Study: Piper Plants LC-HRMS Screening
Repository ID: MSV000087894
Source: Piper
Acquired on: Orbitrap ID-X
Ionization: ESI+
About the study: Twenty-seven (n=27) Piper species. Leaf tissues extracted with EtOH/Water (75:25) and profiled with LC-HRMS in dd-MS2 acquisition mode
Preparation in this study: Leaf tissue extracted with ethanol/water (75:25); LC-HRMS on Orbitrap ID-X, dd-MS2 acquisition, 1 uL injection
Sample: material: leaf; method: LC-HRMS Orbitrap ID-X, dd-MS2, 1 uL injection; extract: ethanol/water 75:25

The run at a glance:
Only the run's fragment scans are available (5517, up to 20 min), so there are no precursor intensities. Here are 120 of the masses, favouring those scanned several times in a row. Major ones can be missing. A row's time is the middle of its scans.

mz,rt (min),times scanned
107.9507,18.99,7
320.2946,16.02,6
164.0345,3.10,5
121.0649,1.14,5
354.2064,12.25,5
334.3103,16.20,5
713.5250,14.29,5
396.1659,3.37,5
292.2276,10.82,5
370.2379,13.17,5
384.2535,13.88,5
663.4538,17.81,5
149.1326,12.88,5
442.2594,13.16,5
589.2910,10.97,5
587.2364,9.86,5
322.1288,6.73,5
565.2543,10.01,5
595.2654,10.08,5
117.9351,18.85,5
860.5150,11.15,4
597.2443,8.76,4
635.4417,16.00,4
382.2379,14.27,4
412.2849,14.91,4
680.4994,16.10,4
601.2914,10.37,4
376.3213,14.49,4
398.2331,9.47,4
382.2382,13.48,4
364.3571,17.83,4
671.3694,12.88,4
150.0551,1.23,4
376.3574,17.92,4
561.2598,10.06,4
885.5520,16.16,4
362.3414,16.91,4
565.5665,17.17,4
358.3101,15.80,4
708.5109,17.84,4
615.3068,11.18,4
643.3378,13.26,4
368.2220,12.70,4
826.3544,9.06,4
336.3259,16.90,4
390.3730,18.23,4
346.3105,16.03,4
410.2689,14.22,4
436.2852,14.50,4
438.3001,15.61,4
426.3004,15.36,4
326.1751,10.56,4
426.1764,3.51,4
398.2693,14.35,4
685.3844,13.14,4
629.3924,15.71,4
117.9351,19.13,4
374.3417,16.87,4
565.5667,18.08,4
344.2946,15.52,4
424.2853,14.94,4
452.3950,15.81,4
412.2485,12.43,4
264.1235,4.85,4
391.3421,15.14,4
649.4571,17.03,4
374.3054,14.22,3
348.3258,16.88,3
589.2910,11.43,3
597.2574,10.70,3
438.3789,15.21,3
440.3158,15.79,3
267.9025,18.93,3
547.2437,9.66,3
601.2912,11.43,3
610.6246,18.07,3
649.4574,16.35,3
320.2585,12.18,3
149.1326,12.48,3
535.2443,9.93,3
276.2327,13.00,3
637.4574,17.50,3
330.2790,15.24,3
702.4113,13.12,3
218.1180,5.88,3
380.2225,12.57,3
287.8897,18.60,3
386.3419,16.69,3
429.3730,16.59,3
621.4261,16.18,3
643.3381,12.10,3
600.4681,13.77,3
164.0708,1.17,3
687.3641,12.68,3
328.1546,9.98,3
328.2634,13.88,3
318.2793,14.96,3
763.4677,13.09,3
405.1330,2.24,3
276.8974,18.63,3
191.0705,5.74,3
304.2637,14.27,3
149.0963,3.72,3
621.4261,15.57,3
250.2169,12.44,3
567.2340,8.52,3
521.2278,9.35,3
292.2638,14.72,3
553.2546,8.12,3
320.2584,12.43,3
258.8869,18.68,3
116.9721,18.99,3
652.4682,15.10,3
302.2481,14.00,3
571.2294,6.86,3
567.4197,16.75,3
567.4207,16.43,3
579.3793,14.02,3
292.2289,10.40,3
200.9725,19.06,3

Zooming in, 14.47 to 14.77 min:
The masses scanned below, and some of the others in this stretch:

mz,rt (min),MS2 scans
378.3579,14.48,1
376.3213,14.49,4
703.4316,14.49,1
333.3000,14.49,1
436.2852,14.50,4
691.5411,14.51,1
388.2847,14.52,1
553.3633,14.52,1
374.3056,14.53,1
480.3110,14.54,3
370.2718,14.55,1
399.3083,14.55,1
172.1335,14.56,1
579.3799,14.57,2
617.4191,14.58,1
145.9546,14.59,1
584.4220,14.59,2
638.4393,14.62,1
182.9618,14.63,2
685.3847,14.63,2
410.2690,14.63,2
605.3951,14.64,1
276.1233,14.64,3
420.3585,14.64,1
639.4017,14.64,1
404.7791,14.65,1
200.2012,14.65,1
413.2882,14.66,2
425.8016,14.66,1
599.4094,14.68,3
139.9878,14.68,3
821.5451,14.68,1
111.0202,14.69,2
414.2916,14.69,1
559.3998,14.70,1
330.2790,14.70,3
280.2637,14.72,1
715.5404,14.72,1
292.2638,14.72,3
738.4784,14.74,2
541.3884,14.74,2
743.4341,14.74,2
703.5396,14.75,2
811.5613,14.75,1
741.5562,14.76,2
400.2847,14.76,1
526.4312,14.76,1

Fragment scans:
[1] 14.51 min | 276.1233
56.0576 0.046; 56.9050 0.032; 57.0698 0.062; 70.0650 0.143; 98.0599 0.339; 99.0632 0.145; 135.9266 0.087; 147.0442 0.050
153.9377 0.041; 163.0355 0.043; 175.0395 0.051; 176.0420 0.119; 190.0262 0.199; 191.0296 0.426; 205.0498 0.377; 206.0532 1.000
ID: Composition C15H18NO4+; not identified further. Some main peaks are unassigned, so the spectrum may be mixed.

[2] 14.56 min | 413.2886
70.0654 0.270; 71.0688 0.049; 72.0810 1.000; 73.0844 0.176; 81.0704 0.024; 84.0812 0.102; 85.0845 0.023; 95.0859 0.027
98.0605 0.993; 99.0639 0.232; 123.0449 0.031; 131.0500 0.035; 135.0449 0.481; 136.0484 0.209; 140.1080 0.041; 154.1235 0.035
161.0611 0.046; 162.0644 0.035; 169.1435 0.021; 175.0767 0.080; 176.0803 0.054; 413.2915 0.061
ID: Ion C26H38NO3+, likely [M+H]+ of C26H37NO3; structure open. The selected precursor is its M+1 isotope peak.

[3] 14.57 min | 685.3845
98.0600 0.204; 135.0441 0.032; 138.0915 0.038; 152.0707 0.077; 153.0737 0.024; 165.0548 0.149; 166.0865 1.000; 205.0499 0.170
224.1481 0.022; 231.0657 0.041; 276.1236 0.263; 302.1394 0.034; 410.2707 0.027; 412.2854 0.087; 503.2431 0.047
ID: Low-mass fragments fit 166.0865 C9H12NO2+, 152.0707 C8H10NO2+, 98.0600 C5H8NO+.

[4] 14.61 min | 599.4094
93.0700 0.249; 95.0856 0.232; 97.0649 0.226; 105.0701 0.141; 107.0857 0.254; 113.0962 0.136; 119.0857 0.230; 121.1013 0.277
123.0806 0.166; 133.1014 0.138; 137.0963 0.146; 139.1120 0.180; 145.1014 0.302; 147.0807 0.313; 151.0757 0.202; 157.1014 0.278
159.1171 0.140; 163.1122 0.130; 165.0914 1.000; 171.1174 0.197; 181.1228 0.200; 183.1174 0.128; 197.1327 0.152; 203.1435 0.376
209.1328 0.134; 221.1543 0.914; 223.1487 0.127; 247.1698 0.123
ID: Tentative composition C40H55O4+.
Fragment ions: m/z 247.1698 C16H23O2+; m/z 223.1487 C17H19+; m/z 221.1543 C14H21O2+; m/z 209.1328 C16H17+; m/z 203.1435 C14H19O+; m/z 197.1327 C15H17+; m/z 183.1174 C14H15+; m/z 181.1228 C11H17O2+; m/z 171.1174 C13H15+; m/z 165.0914 C10H13O2+; m/z 163.1122 C11H15O+; m/z 159.1171 C12H15+; m/z 157.1014 C12H13+; m/z 151.0757 C9H11O2+; m/z 147.0807 C10H11O+; m/z 145.1014 C11H13+; m/z 139.1120 C9H15O+; m/z 137.0963 C9H13O+; m/z 133.1014 C10H13+; m/z 123.0806 C8H11O+; m/z 121.1013 C9H13+; m/z 119.0857 C9H11+; m/z 113.0962 C7H13O+; m/z 107.0857 C8H11+; m/z 105.0701 C8H9+; m/z 97.0649 C6H9O+; m/z 95.0856 C7H11+; m/z 93.0700 C7H9+

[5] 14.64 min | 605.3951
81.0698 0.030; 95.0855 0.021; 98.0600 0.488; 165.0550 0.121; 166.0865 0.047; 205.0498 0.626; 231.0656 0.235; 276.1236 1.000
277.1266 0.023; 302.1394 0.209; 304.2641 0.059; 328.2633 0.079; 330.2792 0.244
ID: Composition C40H54NaO3+; not identified further. This ion alone may not settle the call. Some main peaks are unassigned, so the spectrum may be mixed.

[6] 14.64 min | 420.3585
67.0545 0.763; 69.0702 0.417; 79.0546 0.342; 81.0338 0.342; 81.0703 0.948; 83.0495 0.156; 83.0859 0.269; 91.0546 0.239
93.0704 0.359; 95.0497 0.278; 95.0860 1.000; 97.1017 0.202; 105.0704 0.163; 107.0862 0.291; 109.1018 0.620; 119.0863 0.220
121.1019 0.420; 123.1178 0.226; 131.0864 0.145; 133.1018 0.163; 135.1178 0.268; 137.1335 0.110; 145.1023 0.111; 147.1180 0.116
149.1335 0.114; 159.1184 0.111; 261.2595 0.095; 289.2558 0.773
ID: Low-mass fragments fit 105.0704 C8H9+, 97.1017 C7H13+, 95.0860 C7H11+, 95.0497 C6H7O+, 93.0704 C7H9+, 91.0546 C7H7+, 83.0859 C6H11+, 83.0495 C5H7O+, 81.0703 C6H9+, 81.0338 C5H5O+, 79.0546 C6H7+, 69.0702 C5H9+, 67.0545 C5H7+. Possible markers: 91.0546 (benzyl or tropylium).

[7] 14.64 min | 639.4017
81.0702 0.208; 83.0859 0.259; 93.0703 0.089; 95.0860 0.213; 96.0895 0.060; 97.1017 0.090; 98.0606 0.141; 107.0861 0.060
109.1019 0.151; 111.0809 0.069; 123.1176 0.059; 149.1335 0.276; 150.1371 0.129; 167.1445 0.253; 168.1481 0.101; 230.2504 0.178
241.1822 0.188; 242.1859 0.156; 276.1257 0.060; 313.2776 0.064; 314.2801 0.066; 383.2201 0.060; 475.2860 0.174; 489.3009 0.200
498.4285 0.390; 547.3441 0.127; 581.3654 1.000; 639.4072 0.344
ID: Tentative composition C40H56NaO5+. This ion alone may not settle the call.

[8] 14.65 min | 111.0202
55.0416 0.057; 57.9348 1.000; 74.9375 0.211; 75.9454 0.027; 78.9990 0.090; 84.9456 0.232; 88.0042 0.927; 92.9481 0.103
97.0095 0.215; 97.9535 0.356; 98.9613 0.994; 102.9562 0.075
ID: Likely inorganic or metal-containing ion.

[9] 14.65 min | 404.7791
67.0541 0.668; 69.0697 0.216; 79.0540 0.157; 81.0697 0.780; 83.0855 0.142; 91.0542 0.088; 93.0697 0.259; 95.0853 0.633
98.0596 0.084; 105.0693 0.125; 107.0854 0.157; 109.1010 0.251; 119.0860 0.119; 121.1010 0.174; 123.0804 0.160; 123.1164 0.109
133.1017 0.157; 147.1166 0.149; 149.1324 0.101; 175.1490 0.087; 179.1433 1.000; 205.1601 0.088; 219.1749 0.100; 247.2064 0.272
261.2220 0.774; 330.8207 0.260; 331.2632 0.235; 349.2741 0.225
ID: Low-mass fragments fit 149.1324 C11H17+, 147.1166 C11H15+, 133.1017 C10H13+, 123.1164 C9H15+, 123.0804 C8H11O+, 121.1010 C9H13+, 119.0860 C9H11+, 109.1010 C8H13+, 107.0854 C8H11+, 105.0693 C8H9+, 95.0853 C7H11+, 93.0697 C7H9+, 91.0542 C7H7+, 83.0855 C6H11+, 81.0697 C6H9+, 79.0540 C6H7+, 69.0697 C5H9+, 67.0541 C5H7+.

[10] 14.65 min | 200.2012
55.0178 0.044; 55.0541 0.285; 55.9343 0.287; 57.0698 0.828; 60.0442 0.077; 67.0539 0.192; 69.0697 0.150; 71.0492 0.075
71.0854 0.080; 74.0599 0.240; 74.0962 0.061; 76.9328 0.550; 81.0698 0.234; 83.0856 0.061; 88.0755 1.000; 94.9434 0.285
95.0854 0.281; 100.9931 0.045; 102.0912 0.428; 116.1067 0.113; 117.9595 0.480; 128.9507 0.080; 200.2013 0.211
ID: Ion C12H26NO+, likely [M+H]+ of C12H25NO; structure open.
Fragment ions: m/z 200.2013 precursor; m/z 116.1067 C6H14NO+ (loss of C6H12); m/z 102.0912 C5H12NO+ (loss of C7H14); m/z 95.0854 C7H11+; m/z 88.0755 C4H10NO+; m/z 83.0856 C6H11+; m/z 81.0698 C6H9+; m/z 74.0962 C4H12N+; m/z 74.0599 C3H8NO+; m/z 71.0854 C5H11+; m/z 71.0492 C4H7O+; m/z 69.0697 C5H9+; m/z 67.0539 C5H7+; m/z 60.0442 C2H6NO+; m/z 57.0698 C4H9+; m/z 55.0541 C4H7+; m/z 55.0178 C3H3O+
Structure candidates for C12H25NO [M+H]+, most likely first: Dodecanamide, CCCCCCCCCCCC(N)=O: 21%; none of these: 79%

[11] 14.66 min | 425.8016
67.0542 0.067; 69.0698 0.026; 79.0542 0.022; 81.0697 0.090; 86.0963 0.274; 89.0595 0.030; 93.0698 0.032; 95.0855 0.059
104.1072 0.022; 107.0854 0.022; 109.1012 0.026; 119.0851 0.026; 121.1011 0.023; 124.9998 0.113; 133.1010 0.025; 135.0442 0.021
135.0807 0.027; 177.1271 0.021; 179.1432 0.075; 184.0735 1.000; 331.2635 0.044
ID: Low-mass fragments fit 95.0855 C7H11+, 86.0963 C5H12N+, 81.0697 C6H9+, 67.0542 C5H7+.

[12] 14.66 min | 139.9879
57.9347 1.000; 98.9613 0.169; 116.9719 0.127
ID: Likely inorganic or metal-containing ion.

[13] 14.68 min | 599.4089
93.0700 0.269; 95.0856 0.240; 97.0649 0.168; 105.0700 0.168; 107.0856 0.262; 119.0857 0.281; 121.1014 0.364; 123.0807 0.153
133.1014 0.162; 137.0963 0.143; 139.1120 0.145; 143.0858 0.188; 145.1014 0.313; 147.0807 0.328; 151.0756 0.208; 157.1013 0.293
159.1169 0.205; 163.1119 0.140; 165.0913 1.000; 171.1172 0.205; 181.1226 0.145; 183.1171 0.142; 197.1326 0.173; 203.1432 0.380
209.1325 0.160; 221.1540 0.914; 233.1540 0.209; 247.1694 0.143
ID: Tentative composition C40H55O4+.
Fragment ions: m/z 247.1694 C16H23O2+; m/z 233.1540 C15H21O2+; m/z 221.1540 C14H21O2+; m/z 209.1325 C16H17+; m/z 203.1432 C14H19O+; m/z 197.1326 C15H17+; m/z 183.1171 C14H15+; m/z 181.1226 C11H17O2+; m/z 171.1172 C13H15+; m/z 165.0913 C10H13O2+; m/z 163.1119 C11H15O+; m/z 159.1169 C12H15+; m/z 157.1013 C12H13+; m/z 151.0756 C9H11O2+; m/z 147.0807 C10H11O+; m/z 145.1014 C11H13+; m/z 143.0858 C11H11+; m/z 139.1120 C9H15O+; m/z 137.0963 C9H13O+; m/z 133.1014 C10H13+; m/z 123.0807 C8H11O+; m/z 121.1014 C9H13+; m/z 119.0857 C9H11+; m/z 107.0856 C8H11+; m/z 105.0700 C8H9+; m/z 97.0649 C6H9O+; m/z 95.0856 C7H11+; m/z 93.0700 C7H9+

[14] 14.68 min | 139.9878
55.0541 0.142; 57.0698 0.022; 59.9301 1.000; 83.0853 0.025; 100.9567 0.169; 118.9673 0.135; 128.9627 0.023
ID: Likely inorganic or metal-containing ion. A better scan would help confirm this.

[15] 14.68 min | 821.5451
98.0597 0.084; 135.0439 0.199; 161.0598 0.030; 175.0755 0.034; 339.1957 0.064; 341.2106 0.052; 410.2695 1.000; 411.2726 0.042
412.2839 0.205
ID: Ion C50H74N2NaO6+, likely [2M+Na]+ of C25H37NO3; structure open. Likely class: Benzodioxoles. This ion alone may not settle the call.
Fragment ions: m/z 412.2839 C26H38NO3+; m/z 410.2695 C26H36NO3+; m/z 341.2106 C22H29O3+; m/z 339.1957 C22H27O3+; m/z 135.0439 C8H7O2+; m/z 98.0597 C5H8NO+

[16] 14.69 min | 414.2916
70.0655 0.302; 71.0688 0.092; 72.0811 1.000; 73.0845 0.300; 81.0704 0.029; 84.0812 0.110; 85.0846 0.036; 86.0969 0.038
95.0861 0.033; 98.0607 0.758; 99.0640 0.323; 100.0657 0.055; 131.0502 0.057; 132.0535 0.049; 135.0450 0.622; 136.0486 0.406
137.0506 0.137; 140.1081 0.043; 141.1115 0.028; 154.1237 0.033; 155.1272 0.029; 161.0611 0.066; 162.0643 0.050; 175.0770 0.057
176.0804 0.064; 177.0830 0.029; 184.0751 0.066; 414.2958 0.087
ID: Tentative composition C26H38NO3+. The selected precursor is its M+2 isotope peak.

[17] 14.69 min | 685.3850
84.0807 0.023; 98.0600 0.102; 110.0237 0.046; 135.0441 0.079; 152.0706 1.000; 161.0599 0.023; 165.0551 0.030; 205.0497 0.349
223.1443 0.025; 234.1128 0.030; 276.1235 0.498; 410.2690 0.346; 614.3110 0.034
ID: Candidate ion formulas, none certain: C41H53N2O7+, score 0.17; C33H57N4O9S+, score 0.09. Low-mass fragments fit 152.0706 C8H10NO2+, 98.0600 C5H8NO+.

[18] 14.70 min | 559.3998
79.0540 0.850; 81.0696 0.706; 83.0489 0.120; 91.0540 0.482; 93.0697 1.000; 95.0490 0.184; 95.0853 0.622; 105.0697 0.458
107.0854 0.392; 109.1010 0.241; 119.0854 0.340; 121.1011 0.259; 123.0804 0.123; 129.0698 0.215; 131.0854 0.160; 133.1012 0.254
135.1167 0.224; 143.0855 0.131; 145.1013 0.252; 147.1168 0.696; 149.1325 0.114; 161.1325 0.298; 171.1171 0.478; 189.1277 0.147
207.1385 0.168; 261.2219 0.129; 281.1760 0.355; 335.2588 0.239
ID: Tentative composition C34H55O6+.
Fragment ions: m/z 335.2588 C21H35O3+; m/z 261.2219 C18H29O+; m/z 207.1385 C13H19O2+; m/z 189.1277 C13H17O+; m/z 171.1171 C13H15+; m/z 161.1325 C12H17+; m/z 149.1325 C11H17+; m/z 147.1168 C11H15+; m/z 145.1013 C11H13+; m/z 143.0855 C11H11+; m/z 135.1167 C10H15+; m/z 133.1012 C10H13+; m/z 131.0854 C10H11+; m/z 129.0698 C10H9+; m/z 123.0804 C8H11O+; m/z 121.1011 C9H13+; m/z 119.0854 C9H11+; m/z 109.1010 C8H13+; m/z 107.0854 C8H11+; m/z 105.0697 C8H9+; m/z 95.0853 C7H11+; m/z 95.0490 C6H7O+; m/z 93.0697 C7H9+; m/z 91.0540 C7H7+; m/z 83.0489 C5H7O+; m/z 81.0696 C6H9+; m/z 79.0540 C6H7+

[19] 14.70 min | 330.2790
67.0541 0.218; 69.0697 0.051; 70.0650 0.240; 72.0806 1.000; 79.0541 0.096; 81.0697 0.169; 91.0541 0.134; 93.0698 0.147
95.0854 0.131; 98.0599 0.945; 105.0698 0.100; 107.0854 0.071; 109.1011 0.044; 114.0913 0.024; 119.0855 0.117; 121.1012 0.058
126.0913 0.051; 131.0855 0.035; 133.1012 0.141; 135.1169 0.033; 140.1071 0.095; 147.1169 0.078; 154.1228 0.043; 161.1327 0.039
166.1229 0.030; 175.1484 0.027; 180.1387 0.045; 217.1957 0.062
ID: Composition C22H36NO+; not identified further. Likely class: Pyrrolidines.
Fragment ions: m/z 217.1957 C16H25+; m/z 180.1387 C11H18NO+; m/z 154.1228 C9H16NO+; m/z 147.1169 C11H15+; m/z 140.1071 C8H14NO+; m/z 133.1012 C10H13+; m/z 126.0913 C7H12NO+; m/z 121.1012 C9H13+; m/z 119.0855 C9H11+; m/z 109.1011 C8H13+; m/z 107.0854 C8H11+; m/z 105.0698 C8H9+; m/z 98.0599 C5H8NO+; m/z 95.0854 C7H11+; m/z 93.0698 C7H9+; m/z 91.0541 C7H7+; m/z 81.0697 C6H9+; m/z 79.0541 C6H7+; m/z 72.0806 C4H10N+; m/z 70.0650 C4H8N+; m/z 69.0697 C5H9+; m/z 67.0541 C5H7+

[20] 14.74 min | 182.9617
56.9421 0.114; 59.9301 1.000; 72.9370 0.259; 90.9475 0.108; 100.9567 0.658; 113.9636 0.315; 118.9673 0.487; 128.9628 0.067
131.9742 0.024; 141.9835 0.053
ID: Likely inorganic or metal-containing ion.

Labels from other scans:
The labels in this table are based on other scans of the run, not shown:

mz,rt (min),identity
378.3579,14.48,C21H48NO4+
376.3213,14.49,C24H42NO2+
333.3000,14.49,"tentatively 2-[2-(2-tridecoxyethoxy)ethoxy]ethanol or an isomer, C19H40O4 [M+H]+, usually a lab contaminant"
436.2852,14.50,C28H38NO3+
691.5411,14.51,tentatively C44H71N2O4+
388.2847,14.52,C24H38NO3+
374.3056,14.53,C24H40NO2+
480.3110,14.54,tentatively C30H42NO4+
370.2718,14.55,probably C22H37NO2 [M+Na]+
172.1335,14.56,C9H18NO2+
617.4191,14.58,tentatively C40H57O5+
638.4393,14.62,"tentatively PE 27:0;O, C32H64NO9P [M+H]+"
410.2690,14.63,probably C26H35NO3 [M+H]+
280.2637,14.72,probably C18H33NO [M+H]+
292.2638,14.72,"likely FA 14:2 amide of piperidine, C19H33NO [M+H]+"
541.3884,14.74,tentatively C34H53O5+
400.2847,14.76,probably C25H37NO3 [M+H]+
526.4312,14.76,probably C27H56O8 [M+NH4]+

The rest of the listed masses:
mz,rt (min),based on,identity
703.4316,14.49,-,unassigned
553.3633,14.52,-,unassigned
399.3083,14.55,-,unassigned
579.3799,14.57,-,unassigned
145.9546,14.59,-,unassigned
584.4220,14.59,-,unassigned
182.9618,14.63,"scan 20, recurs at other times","probably an inorganic or metal-containing ion (perhaps background, or a peak's tail)"
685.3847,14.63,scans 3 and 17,unassigned
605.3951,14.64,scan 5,probably C40H54NaO3+ (the spectrum may be mixed)
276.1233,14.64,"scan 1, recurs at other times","probably C15H18NO4+ (the spectrum may be mixed) (perhaps background, or a peak's tail)"
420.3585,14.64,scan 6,unassigned
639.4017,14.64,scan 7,tentatively C40H56NaO5+
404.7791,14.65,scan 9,unassigned
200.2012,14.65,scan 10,probably C12H25NO [M+H]+
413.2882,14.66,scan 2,perhaps an isotope peak of C26H38NO3+
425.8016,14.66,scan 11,unassigned
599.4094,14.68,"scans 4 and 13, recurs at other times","tentatively C40H55O4+ (perhaps background, or a peak's tail)"
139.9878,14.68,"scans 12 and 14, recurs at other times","probably an inorganic or metal-containing ion (perhaps background, or a peak's tail)"
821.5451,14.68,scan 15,probably C25H37NO3 [2M+Na]+
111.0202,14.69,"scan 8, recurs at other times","probably an inorganic or metal-containing ion (perhaps background, or a peak's tail)"
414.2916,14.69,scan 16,perhaps an isotope peak of C26H38NO3+
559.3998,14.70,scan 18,tentatively C34H55O6+
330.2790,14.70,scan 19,C22H36NO+
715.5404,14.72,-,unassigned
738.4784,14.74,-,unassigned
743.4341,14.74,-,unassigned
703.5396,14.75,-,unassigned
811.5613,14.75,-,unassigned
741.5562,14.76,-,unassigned